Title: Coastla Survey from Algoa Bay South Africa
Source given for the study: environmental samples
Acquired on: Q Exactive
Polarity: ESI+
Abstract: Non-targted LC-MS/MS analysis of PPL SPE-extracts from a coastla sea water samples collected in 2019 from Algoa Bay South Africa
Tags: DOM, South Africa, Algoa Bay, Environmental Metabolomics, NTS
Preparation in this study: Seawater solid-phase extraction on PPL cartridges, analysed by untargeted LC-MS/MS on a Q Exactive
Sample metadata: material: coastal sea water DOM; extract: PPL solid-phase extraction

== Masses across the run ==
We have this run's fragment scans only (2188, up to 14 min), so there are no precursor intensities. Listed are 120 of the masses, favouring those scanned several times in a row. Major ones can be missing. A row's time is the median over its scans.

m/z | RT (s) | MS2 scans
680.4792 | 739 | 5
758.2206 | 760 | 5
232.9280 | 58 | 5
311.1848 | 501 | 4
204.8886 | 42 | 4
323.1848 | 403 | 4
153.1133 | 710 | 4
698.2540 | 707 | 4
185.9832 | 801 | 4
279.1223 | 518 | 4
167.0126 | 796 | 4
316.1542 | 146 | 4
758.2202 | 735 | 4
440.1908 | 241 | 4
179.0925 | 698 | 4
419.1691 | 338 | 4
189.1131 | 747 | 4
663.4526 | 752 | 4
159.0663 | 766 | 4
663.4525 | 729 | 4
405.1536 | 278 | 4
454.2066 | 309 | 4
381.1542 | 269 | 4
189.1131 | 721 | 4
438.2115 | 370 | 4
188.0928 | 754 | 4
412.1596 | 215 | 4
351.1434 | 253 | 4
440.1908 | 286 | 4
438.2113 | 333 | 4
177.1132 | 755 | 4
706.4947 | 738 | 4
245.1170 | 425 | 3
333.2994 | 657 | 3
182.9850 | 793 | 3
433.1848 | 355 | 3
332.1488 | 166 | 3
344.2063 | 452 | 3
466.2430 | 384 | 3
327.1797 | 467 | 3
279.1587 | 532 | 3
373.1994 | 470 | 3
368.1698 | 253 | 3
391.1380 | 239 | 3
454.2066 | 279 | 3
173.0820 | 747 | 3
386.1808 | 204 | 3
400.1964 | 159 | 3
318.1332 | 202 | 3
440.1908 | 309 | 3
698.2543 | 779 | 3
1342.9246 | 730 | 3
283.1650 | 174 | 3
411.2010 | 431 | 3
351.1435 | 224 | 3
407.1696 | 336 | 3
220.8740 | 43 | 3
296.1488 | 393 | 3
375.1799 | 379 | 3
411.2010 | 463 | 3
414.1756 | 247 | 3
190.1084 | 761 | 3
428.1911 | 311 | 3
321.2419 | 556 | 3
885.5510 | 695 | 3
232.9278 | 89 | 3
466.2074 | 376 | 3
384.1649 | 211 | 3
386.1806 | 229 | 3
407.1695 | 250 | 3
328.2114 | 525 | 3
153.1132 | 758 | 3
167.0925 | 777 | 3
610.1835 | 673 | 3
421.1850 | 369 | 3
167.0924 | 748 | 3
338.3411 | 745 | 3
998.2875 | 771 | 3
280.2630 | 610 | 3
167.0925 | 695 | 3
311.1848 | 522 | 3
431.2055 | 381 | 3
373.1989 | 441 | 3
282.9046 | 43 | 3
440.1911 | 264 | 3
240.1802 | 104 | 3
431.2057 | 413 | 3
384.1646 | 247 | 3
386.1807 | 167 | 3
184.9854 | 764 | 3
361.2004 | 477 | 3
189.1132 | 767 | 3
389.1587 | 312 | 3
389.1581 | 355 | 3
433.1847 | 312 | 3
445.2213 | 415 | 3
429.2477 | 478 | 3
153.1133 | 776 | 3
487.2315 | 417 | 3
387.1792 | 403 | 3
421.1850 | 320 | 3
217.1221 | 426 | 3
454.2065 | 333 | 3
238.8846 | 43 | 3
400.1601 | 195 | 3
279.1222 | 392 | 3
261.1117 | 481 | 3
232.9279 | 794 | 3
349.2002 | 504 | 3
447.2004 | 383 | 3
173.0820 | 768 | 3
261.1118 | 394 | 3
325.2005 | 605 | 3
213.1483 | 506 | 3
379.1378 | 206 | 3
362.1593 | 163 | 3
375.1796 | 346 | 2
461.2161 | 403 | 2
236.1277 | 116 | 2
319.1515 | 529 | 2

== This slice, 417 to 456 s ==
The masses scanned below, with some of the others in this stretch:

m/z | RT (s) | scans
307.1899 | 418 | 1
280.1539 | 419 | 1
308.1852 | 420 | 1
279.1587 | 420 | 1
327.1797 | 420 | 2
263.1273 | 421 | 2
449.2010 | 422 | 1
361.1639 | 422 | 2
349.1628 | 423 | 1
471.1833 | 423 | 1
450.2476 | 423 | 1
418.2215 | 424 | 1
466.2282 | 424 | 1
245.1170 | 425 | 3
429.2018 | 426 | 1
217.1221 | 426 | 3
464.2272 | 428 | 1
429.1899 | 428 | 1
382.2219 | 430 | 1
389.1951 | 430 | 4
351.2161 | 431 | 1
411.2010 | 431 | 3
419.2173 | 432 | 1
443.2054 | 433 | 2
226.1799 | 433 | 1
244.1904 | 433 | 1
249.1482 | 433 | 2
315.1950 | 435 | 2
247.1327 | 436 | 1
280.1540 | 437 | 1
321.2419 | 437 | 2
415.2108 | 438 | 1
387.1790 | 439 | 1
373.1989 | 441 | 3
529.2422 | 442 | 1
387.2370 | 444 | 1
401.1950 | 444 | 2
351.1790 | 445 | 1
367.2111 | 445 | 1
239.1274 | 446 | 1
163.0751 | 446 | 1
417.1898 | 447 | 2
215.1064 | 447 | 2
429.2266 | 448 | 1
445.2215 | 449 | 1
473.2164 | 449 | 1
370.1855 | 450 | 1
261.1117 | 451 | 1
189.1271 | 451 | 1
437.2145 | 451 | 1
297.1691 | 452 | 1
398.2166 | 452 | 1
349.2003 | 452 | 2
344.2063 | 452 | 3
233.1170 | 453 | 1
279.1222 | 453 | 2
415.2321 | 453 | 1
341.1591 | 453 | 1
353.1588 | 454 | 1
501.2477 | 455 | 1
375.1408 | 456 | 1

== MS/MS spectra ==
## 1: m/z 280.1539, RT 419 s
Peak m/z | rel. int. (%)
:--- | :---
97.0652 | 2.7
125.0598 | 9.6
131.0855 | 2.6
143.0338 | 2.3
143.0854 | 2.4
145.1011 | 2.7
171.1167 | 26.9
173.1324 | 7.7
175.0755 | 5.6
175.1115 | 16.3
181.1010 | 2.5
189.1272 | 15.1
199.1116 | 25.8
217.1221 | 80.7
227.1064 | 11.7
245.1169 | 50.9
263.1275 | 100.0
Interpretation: Ion C15H22NO4+, likely [M+NH4]+ of C15H18O4; structure open.
Assigned peaks:
- 125.0598 C7H9O2+ loss of C8H13NO2
- 171.1167 C13H15+ loss of C2H7NO4
- 173.1324 C13H17+ loss of C2H5NO4
- 175.0755 C11H11O2+ loss of C4H11NO2
- 175.1115 C12H15O+ loss of C3H7NO3
- 189.1272 C13H17O+ loss of C2H5NO3
- 199.1116 C14H15O+
- 217.1221 C14H17O2+ loss of CH5NO2
- 227.1064 C15H15O2+ loss of 2 H2O + NH3
- 245.1169 C15H17O3+ loss of H2O + NH3
- 263.1275 C15H19O4+ loss of NH3

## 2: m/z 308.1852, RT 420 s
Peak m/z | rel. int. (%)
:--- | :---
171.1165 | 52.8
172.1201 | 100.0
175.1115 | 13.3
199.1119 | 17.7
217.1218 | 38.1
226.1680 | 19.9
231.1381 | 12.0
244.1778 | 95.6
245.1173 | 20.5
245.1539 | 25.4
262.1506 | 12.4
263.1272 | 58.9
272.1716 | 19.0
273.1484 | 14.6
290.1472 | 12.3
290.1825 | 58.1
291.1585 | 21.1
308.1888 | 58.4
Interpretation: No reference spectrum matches. No formula scored well. Mass differences fit NH3 to 291.1585, H2O + NH3 to 273.1484, C2H7N to 263.1272, C3H9NO2 to 217.1218. Small ions: 172.1201 C6H14N5O+.

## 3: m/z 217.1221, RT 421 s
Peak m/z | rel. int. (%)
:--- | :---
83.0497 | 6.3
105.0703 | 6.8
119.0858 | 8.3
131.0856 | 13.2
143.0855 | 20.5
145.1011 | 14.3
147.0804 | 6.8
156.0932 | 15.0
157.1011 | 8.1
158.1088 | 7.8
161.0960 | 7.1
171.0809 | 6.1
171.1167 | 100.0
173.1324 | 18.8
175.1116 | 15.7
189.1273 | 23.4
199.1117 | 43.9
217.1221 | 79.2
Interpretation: The ion is C14H17O2+.
Assigned peaks:
- 83.0497 C5H7O+ loss of C9H10O
- 105.0703 C8H9+ loss of C6H8O2
- 119.0858 C9H11+ loss of C5H6O2
- 131.0856 C10H11+ loss of C4H6O2
- 143.0855 C11H11+ loss of C3H6O2
- 147.0804 C10H11O+ loss of C4H6O
- 156.0932 C12H12+•
- 157.1011 C12H13+ loss of C2H4O2
- 161.0960 C11H13O+ loss of C3H4O
- 171.0809 C12H11O+ loss of C2H6O
- 171.1167 C13H15+ loss of CH2O2
- 173.1324 C13H17+ loss of CO2
- 175.1116 C12H15O+ loss of C2H2O
- 189.1273 C13H17O+ loss of CO
- 199.1117 C14H15O+ loss of H2O
- 217.1221 C14H17O2+ precursor

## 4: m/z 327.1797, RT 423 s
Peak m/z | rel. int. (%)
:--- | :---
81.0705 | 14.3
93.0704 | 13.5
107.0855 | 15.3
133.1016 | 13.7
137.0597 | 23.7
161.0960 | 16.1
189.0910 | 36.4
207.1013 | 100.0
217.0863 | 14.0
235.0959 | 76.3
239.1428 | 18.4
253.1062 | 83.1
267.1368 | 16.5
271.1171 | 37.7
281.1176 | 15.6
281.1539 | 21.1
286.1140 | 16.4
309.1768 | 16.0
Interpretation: Ion C17H27O6+, likely [M+H]+ of C17H26O6; structure open.
Assigned peaks:
- 81.0705 C6H9+
- 93.0704 C7H9+
- 107.0855 C8H11+
- 137.0597 C8H9O2+ loss of C9H18O4
- 161.0960 C11H13O+ loss of C6H14O5
- 207.1013 C12H15O3+ loss of C5H12O3
- 271.1171 C13H19O6+ loss of C4H8

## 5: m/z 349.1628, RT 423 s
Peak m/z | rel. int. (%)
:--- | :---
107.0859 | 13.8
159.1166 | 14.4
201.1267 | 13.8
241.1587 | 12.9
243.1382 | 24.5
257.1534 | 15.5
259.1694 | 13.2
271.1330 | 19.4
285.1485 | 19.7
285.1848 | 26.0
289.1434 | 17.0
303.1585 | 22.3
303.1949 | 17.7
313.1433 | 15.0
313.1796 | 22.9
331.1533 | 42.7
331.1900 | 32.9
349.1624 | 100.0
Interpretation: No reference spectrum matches. No formula scored well. Mass differences fit H2O to 331.1533, CH2O2 to 303.1585, C2H4O2 to 289.1434, CH2O2 + H2O to 285.1485. Small ions: 159.1166 C12H15+, 107.0859 C8H11+.

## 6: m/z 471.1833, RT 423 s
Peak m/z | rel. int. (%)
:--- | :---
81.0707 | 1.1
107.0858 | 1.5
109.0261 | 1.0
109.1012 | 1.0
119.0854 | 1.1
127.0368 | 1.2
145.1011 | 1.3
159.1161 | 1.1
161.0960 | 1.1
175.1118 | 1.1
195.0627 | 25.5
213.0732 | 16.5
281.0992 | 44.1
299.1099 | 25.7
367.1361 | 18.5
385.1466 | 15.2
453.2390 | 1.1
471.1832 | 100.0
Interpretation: Likely CC(O)CC(=O)OC(C)CC(=O)OC(C)CC(=O)OC(C)CC(=O)OC(C)CC(=O)O (C20H32O11, [M+Na]+). Likely class: Carboxylic acids and derivatives.
Assigned peaks:
- 195.0627 C8H12NaO4+
- 213.0732 C8H14NaO5+
- 281.0992 C12H18NaO6+ loss of C8H14O5
- 299.1099 C12H20NaO7+ loss of C8H12O4
- 367.1361 C16H24NaO8+ loss of C4H8O3
- 385.1466 C16H26NaO9+ loss of C4H6O2
- 471.1832 C20H32NaO11+ precursor
Possible structures for C20H32O11 [M+Na]+ (probability):
- 0.77 CC(O)CC(=O)OC(C)CC(=O)OC(C)CC(=O)OC(C)CC(=O)OC(C)CC(=O)O
- 0.23 not listed

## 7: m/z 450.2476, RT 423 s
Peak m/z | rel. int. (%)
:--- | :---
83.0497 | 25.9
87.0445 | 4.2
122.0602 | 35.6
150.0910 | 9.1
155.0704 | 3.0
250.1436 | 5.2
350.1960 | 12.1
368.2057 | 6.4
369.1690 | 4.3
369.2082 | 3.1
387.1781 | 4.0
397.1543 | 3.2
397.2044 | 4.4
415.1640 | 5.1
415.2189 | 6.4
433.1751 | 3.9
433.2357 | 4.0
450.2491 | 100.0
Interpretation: Tentative composition C24H36NO7+. This ion alone may not settle the call.
Assigned peaks:
- 83.0497 C5H7O+
- 87.0445 C4H7O2+
- 150.0910 C9H12NO+
- 155.0704 C8H11O3+
- 250.1436 C14H20NO3+
- 350.1960 C19H28NO5+ loss of C5H8O2
- 450.2491 C24H36NO7+ precursor

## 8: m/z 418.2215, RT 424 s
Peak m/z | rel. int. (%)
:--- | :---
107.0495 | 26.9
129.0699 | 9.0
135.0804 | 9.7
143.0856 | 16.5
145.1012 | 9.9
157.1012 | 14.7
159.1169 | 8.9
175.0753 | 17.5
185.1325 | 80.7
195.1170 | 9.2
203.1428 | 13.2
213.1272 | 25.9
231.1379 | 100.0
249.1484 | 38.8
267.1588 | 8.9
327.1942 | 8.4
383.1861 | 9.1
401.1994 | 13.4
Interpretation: Ion C23H32NO6+, likely [M+NH4]+ of C23H28O6; structure open. Likely class: Prenol lipids.
Assigned peaks:
- 107.0495 C7H7O+
- 129.0699 C10H9+
- 143.0856 C11H11+
- 157.1012 C12H13+
- 159.1169 C12H15+
- 175.0753 C11H11O2+
- 185.1325 C14H17+
- 195.1170 C15H15+
- 203.1428 C14H19O+
- 213.1272 C15H17O+
- 231.1379 C15H19O2+ loss of C8H13NO4
- 249.1484 C15H21O3+ loss of C8H11NO3
- 267.1588 C15H23O4+ loss of C8H9NO2
- 383.1861 C23H27O5+ loss of H2O + NH3

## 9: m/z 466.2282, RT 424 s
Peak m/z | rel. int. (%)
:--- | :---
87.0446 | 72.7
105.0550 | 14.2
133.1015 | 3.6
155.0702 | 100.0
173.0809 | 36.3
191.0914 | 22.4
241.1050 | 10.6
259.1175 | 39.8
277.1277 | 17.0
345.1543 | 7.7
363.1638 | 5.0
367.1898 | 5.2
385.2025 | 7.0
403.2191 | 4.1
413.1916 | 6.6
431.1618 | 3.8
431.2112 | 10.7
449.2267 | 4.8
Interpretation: Elutes with scan 6, and together they fit one molecule, C20H32O11, as [M+Na]+ there and [M+NH4]+ here. Likely CC(O)CC(=O)OC(C)CC(=O)OC(C)CC(=O)OC(C)CC(=O)OC(C)CC(=O)O (C20H32O11, [M+NH4]+). Likely class: Carboxylic acids and derivatives.
Assigned peaks:
- 87.0446 C4H7O2+
- 105.0550 C4H9O3+
- 155.0702 C8H11O3+
- 173.0809 C8H13O4+
- 191.0914 C8H15O5+
- 259.1175 C12H19O6+
- 277.1277 C12H21O7+ loss of C8H15NO4
- 345.1543 C16H25O8+ loss of C4H11NO3
Possible structures for C20H32O11 [M+NH4]+ (probability):
- 0.72 CC(O)CC(=O)OC(C)CC(=O)OC(C)CC(=O)OC(C)CC(=O)OC(C)CC(=O)O
- 0.28 not listed

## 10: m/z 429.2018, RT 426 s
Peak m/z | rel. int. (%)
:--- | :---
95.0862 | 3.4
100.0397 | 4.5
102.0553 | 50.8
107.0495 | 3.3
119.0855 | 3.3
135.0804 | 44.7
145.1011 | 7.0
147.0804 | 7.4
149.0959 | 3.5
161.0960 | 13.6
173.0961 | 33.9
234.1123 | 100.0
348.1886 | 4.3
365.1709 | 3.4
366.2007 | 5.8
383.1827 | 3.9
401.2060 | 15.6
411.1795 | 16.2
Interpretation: Ion C23H29N2O6+, likely [M+H]+ of C23H28N2O6; structure open.
Assigned peaks:
- 100.0397 C4H6NO2+
- 102.0553 C4H8NO2+
- 147.0804 C10H11O+
- 161.0960 C11H13O+
- 173.0961 C12H13O+
- 234.1123 C13H16NO3+ loss of C10H13NO3
Possible structures for C23H28N2O6 [M+H]+ (probability):
- 0.15 CC(C)(c1ccc(OCC(O)CNC=O)cc1)c1ccc(OCC2CNC(=O)O2)cc1 (in silico)
- 0.85 not listed

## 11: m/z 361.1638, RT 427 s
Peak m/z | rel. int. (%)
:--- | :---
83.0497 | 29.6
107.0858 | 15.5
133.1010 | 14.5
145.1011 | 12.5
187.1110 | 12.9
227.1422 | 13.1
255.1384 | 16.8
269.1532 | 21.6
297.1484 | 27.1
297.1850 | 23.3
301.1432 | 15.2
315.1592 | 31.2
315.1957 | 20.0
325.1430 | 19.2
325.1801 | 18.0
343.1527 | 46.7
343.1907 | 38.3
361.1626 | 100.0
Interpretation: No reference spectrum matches. No formula scored well. Mass differences fit 2 H2O to 325.1430, CH2O2 to 315.1592, C2H4O2 to 301.1432, CH2O2 + H2O to 297.1484. Small ions: 107.0858 C8H11+, 83.0497 C5H7O+.

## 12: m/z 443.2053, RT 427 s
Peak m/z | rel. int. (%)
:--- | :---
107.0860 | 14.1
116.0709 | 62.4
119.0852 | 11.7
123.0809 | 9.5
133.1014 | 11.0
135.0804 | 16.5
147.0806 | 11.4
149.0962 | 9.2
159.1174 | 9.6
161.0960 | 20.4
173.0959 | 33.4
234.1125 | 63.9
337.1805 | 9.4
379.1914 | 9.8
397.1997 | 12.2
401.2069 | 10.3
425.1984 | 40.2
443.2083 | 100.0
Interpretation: Tentative composition C25H31O7+.
Assigned peaks:
- 107.0860 C8H11+
- 119.0852 C9H11+
- 123.0809 C8H11O+
- 147.0806 C10H11O+
- 149.0962 C10H13O+
- 159.1174 C12H15+
- 161.0960 C11H13O+
- 173.0959 C12H13O+
- 337.1805 C22H25O3+ loss of C3H6O4
- 379.1914 C24H27O4+ loss of CH2O2 + H2O
- 443.2083 C25H31O7+ precursor

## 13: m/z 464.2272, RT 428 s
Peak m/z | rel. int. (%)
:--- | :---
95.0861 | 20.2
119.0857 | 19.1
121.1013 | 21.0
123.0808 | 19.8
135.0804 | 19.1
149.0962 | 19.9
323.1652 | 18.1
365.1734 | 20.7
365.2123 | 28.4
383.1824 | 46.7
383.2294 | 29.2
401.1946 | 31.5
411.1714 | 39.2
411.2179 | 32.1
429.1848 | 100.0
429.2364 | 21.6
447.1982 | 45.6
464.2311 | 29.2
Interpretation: Ion C24H34NO8+, likely [M+NH4]+ of C24H30O8; structure open.
Assigned peaks:
- 95.0861 C7H11+
- 119.0857 C9H11+
- 121.1013 C9H13+
- 123.0808 C8H11O+
- 149.0962 C10H13O+
- 323.1652 C21H23O3+
- 464.2311 C24H34NO8+ precursor

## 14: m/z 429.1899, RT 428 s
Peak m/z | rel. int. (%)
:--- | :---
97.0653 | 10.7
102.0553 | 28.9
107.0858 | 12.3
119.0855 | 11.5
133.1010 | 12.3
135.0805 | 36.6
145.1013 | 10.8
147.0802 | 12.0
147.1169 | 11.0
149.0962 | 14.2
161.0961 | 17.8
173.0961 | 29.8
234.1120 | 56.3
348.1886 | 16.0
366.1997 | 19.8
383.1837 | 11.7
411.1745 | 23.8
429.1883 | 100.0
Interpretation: Comes out with scan 13, and together they fit one molecule, C24H30O8, as [M+NH4]+ there and [M+H-H2O]+ here. From this scan alone: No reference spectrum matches. No formula scored well. Small ions: 149.0962 C10H13O+, 147.1169 C11H15+, 147.0802 C10H11O+, 119.0855 C9H11+, 107.0858 C8H11+, 102.0553 C4H8NO2+, 97.0653 C6H9O+.

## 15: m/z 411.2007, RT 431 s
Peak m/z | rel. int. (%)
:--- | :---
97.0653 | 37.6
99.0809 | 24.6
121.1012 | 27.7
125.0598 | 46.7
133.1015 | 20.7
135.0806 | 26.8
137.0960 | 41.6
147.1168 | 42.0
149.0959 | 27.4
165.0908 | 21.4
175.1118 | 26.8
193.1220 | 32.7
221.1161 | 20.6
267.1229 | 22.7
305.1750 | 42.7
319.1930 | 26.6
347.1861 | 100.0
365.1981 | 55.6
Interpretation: Tentative composition C21H31O8+.
Assigned peaks:
- 97.0653 C6H9O+
- 99.0809 C6H11O+
- 121.1012 C9H13+
- 125.0598 C7H9O2+
- 137.0960 C9H13O+
- 147.1168 C11H15+
- 149.0959 C10H13O+
- 165.0908 C10H13O2+
- 175.1118 C12H15O+
- 193.1220 C12H17O2+
- 267.1229 C14H19O5+ loss of C7H12O3
- 305.1750 C18H25O4+ loss of C3H6O4
- 347.1861 C20H27O5+ loss of CH2O2 + H2O

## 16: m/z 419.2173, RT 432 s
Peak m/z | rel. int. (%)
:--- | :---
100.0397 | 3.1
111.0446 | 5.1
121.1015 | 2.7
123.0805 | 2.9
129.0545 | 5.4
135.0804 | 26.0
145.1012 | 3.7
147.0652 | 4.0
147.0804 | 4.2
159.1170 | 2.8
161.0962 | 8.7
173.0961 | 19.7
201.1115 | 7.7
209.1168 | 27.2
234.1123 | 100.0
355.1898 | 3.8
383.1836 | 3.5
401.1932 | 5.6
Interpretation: Ion C22H31N2O6+, likely [M+NH4]+ of C22H27NO6; structure open. Likely class: Benzene and substituted derivatives.
Assigned peaks:
- 111.0446 C6H7O2+
- 129.0545 C6H9O3+
- 147.0804 C10H11O+
- 161.0962 C11H13O+
- 173.0961 C12H13O+
- 201.1115 C10H17O4+
- 209.1168 C12H17O3+
- 234.1123 C13H16NO3+ loss of C9H15NO3
Possible structures for C22H27NO6 [M+NH4]+ (probability):
- 0.19 CC(C)(c1ccc(OCC(O)CO)cc1)c1ccc(OCC2CNC(=O)O2)cc1 (in silico)
- 0.81 not listed

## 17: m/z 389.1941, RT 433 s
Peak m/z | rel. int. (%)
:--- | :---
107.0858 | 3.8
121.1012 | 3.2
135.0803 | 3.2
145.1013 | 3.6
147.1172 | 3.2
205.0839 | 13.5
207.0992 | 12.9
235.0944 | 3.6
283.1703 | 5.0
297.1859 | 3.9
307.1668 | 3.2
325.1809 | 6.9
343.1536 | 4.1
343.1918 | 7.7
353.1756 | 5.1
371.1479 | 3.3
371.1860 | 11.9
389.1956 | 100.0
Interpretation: Ion C22H29O6+, likely [M+H]+ of C22H28O6; structure open. This scan alone may not settle the call.
Assigned peaks:
- 107.0858 C8H11+
- 121.1012 C9H13+
- 147.1172 C11H15+
- 283.1703 C19H23O2+ loss of C3H6O4
- 297.1859 C20H25O2+ loss of C2H4O4
- 325.1809 C21H25O3+ loss of CH2O2 + H2O
- 343.1536 C20H23O5+ loss of C2H6O
- 343.1918 C21H27O4+ loss of CH2O2
- 353.1756 C22H25O4+ loss of 2 H2O
- 371.1860 C22H27O5+ loss of H2O
- 389.1956 C22H29O6+ precursor
Possible structures for C22H28O6 [M+H]+ (probability):
- 0.13 Quassin, COC1=CC(C)C2CC3OC(=O)CC4C(C)=C(OC)C(=O)C(C2(C)C1=O)C34C
- 0.05 COC1=CC(C)C2CC3OC(=O)C=C4C(C)C5OCOC5C(C43C)C2(C)C1=O
- 0.03 CC(C)C1(C)CC2OC23C2(C)CCC4=C(COC4=O)C2CC2OC23C1(O)C=O
- 0.79 not listed

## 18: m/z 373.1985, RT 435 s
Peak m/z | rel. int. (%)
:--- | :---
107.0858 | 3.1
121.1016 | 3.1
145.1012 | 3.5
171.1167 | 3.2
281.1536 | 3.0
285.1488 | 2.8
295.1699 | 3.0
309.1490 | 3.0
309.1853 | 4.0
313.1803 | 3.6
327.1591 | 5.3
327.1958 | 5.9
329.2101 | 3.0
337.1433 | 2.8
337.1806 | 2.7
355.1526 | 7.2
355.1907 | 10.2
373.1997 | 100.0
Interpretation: The ion is C22H29O5+.
Assigned peaks:
- 107.0858 C8H11+
- 121.1016 C9H13+
- 171.1167 C13H15+
- 281.1536 C19H21O2+ loss of C3H8O3
- 285.1488 C18H21O3+ loss of C4H8O2
- 295.1699 C20H23O2+ loss of C2H6O3
- 309.1490 C20H21O3+
- 309.1853 C21H25O2+ loss of CH2O2 + H2O
- 313.1803 C20H25O3+ loss of C2H4O2
- 327.1591 C20H23O4+ loss of C2H6O
- 327.1958 C21H27O3+ loss of CH2O2
- 337.1806 C22H25O3+ loss of 2 H2O
- 355.1907 C22H27O4+ loss of H2O
- 373.1997 C22H29O5+ precursor

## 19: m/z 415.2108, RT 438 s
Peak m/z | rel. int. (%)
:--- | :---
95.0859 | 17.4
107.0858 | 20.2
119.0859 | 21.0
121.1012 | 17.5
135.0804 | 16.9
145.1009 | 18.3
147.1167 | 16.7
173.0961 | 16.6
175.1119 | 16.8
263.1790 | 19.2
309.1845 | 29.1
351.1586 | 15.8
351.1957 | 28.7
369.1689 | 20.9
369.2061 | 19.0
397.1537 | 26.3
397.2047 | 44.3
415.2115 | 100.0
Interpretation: Ion C24H31O6+, likely [M+H]+ of C24H30O6; structure open.
Assigned peaks:
- 95.0859 C7H11+
- 107.0858 C8H11+
- 119.0859 C9H11+
- 121.1012 C9H13+
- 147.1167 C11H15+
- 173.0961 C12H13O+
- 175.1119 C12H15O+
- 263.1790 C20H23+ loss of C4H8O6
- 309.1845 C21H25O2+ loss of C3H6O4
- 351.1586 C22H23O4+
- 351.1957 C23H27O3+ loss of CH2O2 + H2O
- 369.2061 C23H29O4+ loss of CH2O2
- 415.2115 C24H31O6+ precursor

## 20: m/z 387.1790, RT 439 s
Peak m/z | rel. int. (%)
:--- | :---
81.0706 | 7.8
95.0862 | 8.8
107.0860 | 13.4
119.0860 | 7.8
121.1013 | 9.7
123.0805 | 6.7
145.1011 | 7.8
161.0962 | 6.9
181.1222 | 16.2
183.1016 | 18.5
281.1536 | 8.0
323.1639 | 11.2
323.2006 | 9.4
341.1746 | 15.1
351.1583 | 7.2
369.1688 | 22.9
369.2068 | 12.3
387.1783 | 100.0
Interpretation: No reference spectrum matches. No formula scored well. Mass differences fit H2O to 369.1688, 2 H2O to 351.1583, CH2O2 to 341.1746, CH2O2 + H2O to 323.1639. Small ions: 123.0805 C8H11O+, 121.1013 C9H13+, 119.0860 C9H11+, 107.0860 C8H11+, 95.0862 C7H11+.

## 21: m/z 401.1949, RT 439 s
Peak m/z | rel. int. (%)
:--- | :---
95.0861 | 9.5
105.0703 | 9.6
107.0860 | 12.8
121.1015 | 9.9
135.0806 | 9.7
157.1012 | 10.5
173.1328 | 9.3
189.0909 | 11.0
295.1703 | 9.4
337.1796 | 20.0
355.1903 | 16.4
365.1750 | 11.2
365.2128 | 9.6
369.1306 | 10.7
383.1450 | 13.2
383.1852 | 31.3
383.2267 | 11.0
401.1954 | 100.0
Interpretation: The ion is C23H29O6+.
Assigned peaks:
- 95.0861 C7H11+
- 105.0703 C8H9+
- 107.0860 C8H11+
- 121.1015 C9H13+
- 157.1012 C12H13+
- 173.1328 C13H17+
- 189.0909 C12H13O2+
- 295.1703 C20H23O2+ loss of C3H6O4
- 337.1796 C22H25O3+ loss of CH2O2 + H2O
- 355.1903 C22H27O4+ loss of CH2O2
- 365.1750 C23H25O4+ loss of 2 H2O
- 383.1852 C23H27O5+ loss of H2O
- 401.1954 C23H29O6+ precursor

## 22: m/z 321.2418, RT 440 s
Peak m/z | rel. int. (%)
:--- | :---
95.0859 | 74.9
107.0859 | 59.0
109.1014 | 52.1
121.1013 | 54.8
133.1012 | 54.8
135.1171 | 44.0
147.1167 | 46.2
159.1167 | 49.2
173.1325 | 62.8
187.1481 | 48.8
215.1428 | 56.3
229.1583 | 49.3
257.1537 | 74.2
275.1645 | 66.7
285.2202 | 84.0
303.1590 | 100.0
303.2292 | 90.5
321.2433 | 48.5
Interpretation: The ion is C20H33O3+.
Assigned peaks:
- 95.0859 C7H11+
- 107.0859 C8H11+
- 109.1014 C8H13+
- 121.1013 C9H13+
- 135.1171 C10H15+ loss of C10H18O3
- 147.1167 C11H15+ loss of C9H18O3
- 159.1167 C12H15+ loss of C8H18O3
- 173.1325 C13H17+ loss of C7H16O3
- 187.1481 C14H19+ loss of C6H14O3
- 321.2433 C20H33O3+ precursor

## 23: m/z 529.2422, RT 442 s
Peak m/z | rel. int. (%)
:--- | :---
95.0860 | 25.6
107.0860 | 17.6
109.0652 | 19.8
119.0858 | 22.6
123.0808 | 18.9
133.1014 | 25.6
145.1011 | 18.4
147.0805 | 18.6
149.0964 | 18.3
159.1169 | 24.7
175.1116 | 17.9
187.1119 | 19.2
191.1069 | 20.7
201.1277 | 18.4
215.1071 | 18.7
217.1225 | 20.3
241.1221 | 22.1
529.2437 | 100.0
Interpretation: Tentative composition C29H37O9+.
Assigned peaks:
- 95.0860 C7H11+
- 107.0860 C8H11+
- 109.0652 C7H9O+
- 119.0858 C9H11+
- 123.0808 C8H11O+
- 147.0805 C10H11O+
- 149.0964 C10H13O+
- 159.1169 C12H15+
- 175.1116 C12H15O+
- 187.1119 C13H15O+
- 191.1069 C12H15O2+
- 201.1277 C14H17O+
- 215.1071 C14H15O2+
- 217.1225 C14H17O2+
- 241.1221 C16H17O2+
- 529.2437 C29H37O9+ precursor

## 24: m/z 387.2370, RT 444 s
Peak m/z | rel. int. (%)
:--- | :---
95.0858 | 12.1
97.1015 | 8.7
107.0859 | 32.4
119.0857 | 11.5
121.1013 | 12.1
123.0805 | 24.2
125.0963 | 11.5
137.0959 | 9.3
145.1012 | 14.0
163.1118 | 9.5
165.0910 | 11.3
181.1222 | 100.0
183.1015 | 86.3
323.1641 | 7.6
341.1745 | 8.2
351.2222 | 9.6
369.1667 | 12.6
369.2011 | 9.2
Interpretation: Ion C20H35O7+, likely [M+H]+ of C20H34O7; structure open.
Assigned peaks:
- 95.0858 C7H11+
- 97.1015 C7H13+
- 107.0859 C8H11+
- 119.0857 C9H11+
- 121.1013 C9H13+
- 123.0805 C8H11O+
- 125.0963 C8H13O+
- 137.0959 C9H13O+
- 163.1118 C11H15O+
- 165.0910 C10H13O2+
- 181.1222 C11H17O2+
- 183.1015 C10H15O3+

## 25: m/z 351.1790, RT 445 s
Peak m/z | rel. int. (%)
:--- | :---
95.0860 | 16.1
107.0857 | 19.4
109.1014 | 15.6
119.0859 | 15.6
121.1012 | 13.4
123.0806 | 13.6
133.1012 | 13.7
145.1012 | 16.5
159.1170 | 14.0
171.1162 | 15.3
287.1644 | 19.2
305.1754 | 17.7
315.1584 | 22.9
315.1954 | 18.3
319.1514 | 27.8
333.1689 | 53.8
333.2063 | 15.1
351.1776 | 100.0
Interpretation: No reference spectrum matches. No formula scored well. Mass differences fit H2O to 333.1689, 2 H2O to 315.1584, CH2O2 to 305.1754, CH2O2 + H2O to 287.1644. Small ions: 159.1170 C12H15+, 123.0806 C8H11O+, 121.1012 C9H13+, 119.0859 C9H11+, 109.1014 C8H13+, 107.0857 C8H11+, 95.0860 C7H11+.

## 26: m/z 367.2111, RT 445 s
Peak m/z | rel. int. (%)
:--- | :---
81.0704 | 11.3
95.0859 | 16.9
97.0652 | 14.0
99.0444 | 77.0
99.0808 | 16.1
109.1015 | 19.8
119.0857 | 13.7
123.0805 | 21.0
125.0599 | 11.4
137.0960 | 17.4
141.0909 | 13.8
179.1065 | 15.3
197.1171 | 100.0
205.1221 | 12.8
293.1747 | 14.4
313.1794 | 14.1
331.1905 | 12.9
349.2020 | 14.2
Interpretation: The ion is C20H31O6+.
Assigned peaks:
- 81.0704 C6H9+
- 95.0859 C7H11+
- 97.0652 C6H9O+
- 99.0444 C5H7O2+
- 99.0808 C6H11O+
- 109.1015 C8H13+
- 119.0857 C9H11+
- 123.0805 C8H11O+
- 125.0599 C7H9O2+
- 137.0960 C9H13O+
- 141.0909 C8H13O2+
- 179.1065 C11H15O2+ loss of C9H16O4
- 197.1171 C11H17O3+ loss of C9H14O3
- 205.1221 C13H17O2+ loss of C7H14O4
- 293.1747 C17H25O4+ loss of C3H6O2
- 313.1794 C20H25O3+ loss of 3 H2O
- 331.1905 C20H27O4+ loss of 2 H2O
- 349.2020 C20H29O5+ loss of H2O

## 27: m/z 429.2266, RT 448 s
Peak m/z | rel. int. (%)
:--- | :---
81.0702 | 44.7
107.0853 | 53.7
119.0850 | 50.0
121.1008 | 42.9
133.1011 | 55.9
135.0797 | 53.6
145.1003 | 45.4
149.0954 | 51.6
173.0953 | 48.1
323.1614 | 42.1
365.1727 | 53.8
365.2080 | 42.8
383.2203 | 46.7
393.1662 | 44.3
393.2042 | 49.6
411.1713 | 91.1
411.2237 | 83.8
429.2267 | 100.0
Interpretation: The ion is C25H33O6+.

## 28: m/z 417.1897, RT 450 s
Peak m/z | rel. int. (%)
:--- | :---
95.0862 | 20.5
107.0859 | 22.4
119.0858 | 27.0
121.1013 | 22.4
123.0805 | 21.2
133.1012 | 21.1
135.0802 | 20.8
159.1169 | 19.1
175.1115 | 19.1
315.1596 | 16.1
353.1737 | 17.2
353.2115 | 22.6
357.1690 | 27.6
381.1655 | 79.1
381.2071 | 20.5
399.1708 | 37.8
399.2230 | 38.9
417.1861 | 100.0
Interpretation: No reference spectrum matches. No formula scored well. Mass differences fit C2H4O2 to 357.1690, CH2O2 + H2O to 353.1737. Small ions: 159.1169 C12H15+, 123.0805 C8H11O+, 121.1013 C9H13+, 119.0858 C9H11+, 107.0859 C8H11+, 95.0862 C7H11+.

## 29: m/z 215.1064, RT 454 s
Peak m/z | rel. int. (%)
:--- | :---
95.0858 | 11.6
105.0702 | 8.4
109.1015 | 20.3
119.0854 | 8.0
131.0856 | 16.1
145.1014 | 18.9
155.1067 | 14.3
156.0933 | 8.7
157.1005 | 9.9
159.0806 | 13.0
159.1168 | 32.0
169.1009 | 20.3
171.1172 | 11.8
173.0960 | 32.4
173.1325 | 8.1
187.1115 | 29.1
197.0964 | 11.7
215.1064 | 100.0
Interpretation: The ion is C14H15O2+.
Assigned peaks:
- 95.0858 C7H11+ loss of C7H4O2
- 105.0702 C8H9+ loss of C6H6O2
- 119.0854 C9H11+ loss of C5H4O2
- 131.0856 C10H11+ loss of C4H4O2
- 156.0933 C12H12+•
- 157.1005 C12H13+ loss of C2H2O2
- 159.0806 C11H11O+ loss of C3H4O
- 159.1168 C12H15+ loss of C2O2
- 169.1009 C13H13+ loss of CH2O2
- 171.1172 C13H15+ loss of CO2
- 173.0960 C12H13O+ loss of C2H2O
- 187.1115 C13H15O+ loss of CO
- 197.0964 C14H13O+ loss of H2O
- 215.1064 C14H15O2+ precursor

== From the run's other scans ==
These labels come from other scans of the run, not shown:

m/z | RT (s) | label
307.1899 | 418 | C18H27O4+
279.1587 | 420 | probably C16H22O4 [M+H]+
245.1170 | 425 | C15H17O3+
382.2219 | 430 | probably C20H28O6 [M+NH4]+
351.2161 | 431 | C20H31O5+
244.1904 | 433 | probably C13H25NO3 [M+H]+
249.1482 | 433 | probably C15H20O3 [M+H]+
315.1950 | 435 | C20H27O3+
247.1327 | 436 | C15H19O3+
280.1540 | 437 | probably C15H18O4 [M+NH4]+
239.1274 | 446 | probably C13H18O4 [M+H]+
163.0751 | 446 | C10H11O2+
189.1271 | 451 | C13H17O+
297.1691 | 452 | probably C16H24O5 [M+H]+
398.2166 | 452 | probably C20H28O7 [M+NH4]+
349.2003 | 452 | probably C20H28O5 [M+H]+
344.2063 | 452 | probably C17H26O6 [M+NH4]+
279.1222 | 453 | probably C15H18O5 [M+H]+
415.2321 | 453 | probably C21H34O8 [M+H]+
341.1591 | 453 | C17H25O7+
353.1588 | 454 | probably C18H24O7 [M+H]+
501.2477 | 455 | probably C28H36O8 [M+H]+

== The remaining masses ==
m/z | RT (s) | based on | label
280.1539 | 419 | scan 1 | probably C15H18O4 [M+NH4]+
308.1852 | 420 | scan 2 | unknown
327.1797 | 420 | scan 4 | probably C17H26O6 [M+H]+
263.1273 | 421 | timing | probably [M+H]+ of the molecule that gives 280.1539 (C15H18O4)
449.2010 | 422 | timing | probably [M+H]+ of the molecule that gives 466.2282 (C20H32O11)
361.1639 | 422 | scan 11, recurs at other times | unknown (perhaps background, or a peak's tail)
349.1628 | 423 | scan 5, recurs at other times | unknown (perhaps background, or a peak's tail)
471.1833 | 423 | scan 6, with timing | probably [M+Na]+ of the molecule that gives 466.2282 (C20H32O11)
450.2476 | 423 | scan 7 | tentatively C24H36NO7+
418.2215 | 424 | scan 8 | probably C23H28O6 [M+NH4]+
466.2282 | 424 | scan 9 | likely CC(O)CC(=O)OC(C)CC(=O)OC(C)CC(=O)OC(C)CC(=O)OC(C)CC(=O)O, C20H32O11 [M+NH4]+
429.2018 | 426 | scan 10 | probably C23H28N2O6 [M+H]+
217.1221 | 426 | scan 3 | C14H17O2+
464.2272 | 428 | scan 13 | probably C24H30O8 [M+NH4]+
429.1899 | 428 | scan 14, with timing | probably [M+H-H2O]+ of the molecule that gives 464.2272 (C24H30O8)
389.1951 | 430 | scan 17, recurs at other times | probably C22H28O6 [M+H]+ (perhaps background, or a peak's tail)
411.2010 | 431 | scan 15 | tentatively C21H31O8+
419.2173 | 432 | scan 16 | probably C22H27NO6 [M+NH4]+
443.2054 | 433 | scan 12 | tentatively C25H31O7+
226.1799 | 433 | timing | probably [M+H-H2O]+ of the molecule that gives 244.1904 (C13H25NO3)
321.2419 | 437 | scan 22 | C20H33O3+
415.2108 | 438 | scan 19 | probably C24H30O6 [M+H]+
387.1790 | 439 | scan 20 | unknown
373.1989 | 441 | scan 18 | C22H29O5+
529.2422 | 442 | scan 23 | tentatively C29H37O9+
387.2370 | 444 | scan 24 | probably C20H34O7 [M+H]+
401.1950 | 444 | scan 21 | C23H29O6+
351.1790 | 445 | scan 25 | unknown
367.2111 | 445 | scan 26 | C20H31O6+
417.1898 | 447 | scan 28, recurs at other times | unknown (perhaps background, or a peak's tail)
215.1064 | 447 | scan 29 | C14H15O2+
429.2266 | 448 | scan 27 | probably C25H33O6+
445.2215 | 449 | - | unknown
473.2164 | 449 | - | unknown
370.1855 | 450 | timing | probably [M+NH4]+ of the molecule that gives 353.1588 (C18H24O7)
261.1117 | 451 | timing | probably [M+H-H2O]+ of the molecule that gives 279.1222 (C15H18O5)
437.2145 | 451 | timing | probably [M+Na]+ of the molecule that gives 415.2321 (C21H34O8)
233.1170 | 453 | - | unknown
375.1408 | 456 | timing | probably [M+Na]+ of the molecule that gives 353.1588 (C18H24O7)

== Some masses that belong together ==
- At 419 s, 2 masses probably come from one molecule, C15H18O4: 280.1539 [M+NH4]+ and 263.1273 [M+H]+.
- At 424 s, 3 masses probably come from one molecule, likely CC(O)CC(=O)OC(C)CC(=O)OC(C)CC(=O)OC(C)CC(=O)OC(C)CC(=O)O (C20H32O11): 466.2282 [M+NH4]+, 449.2010 [M+H]+ and 471.1833 [M+Na]+.
- At 428 s, 2 masses probably come from one molecule, C24H30O8: 464.2272 [M+NH4]+ and 429.1899 [M+H-H2O]+.
- At 433 s, 2 masses probably come from one molecule, C13H25NO3: 244.1904 [M+H]+ and 226.1799 [M+H-H2O]+.
- At 453 s, 2 masses probably come from one molecule, C15H18O5: 279.1222 [M+H]+ and 261.1117 [M+H-H2O]+.
- At 453 s, 2 masses probably come from one molecule, C21H34O8: 415.2321 [M+H]+ and 437.2145 [M+Na]+.
- At 454 s, 3 masses probably come from one molecule, C18H24O7: 353.1588 [M+H]+, 375.1408 [M+Na]+ and 370.1855 [M+NH4]+.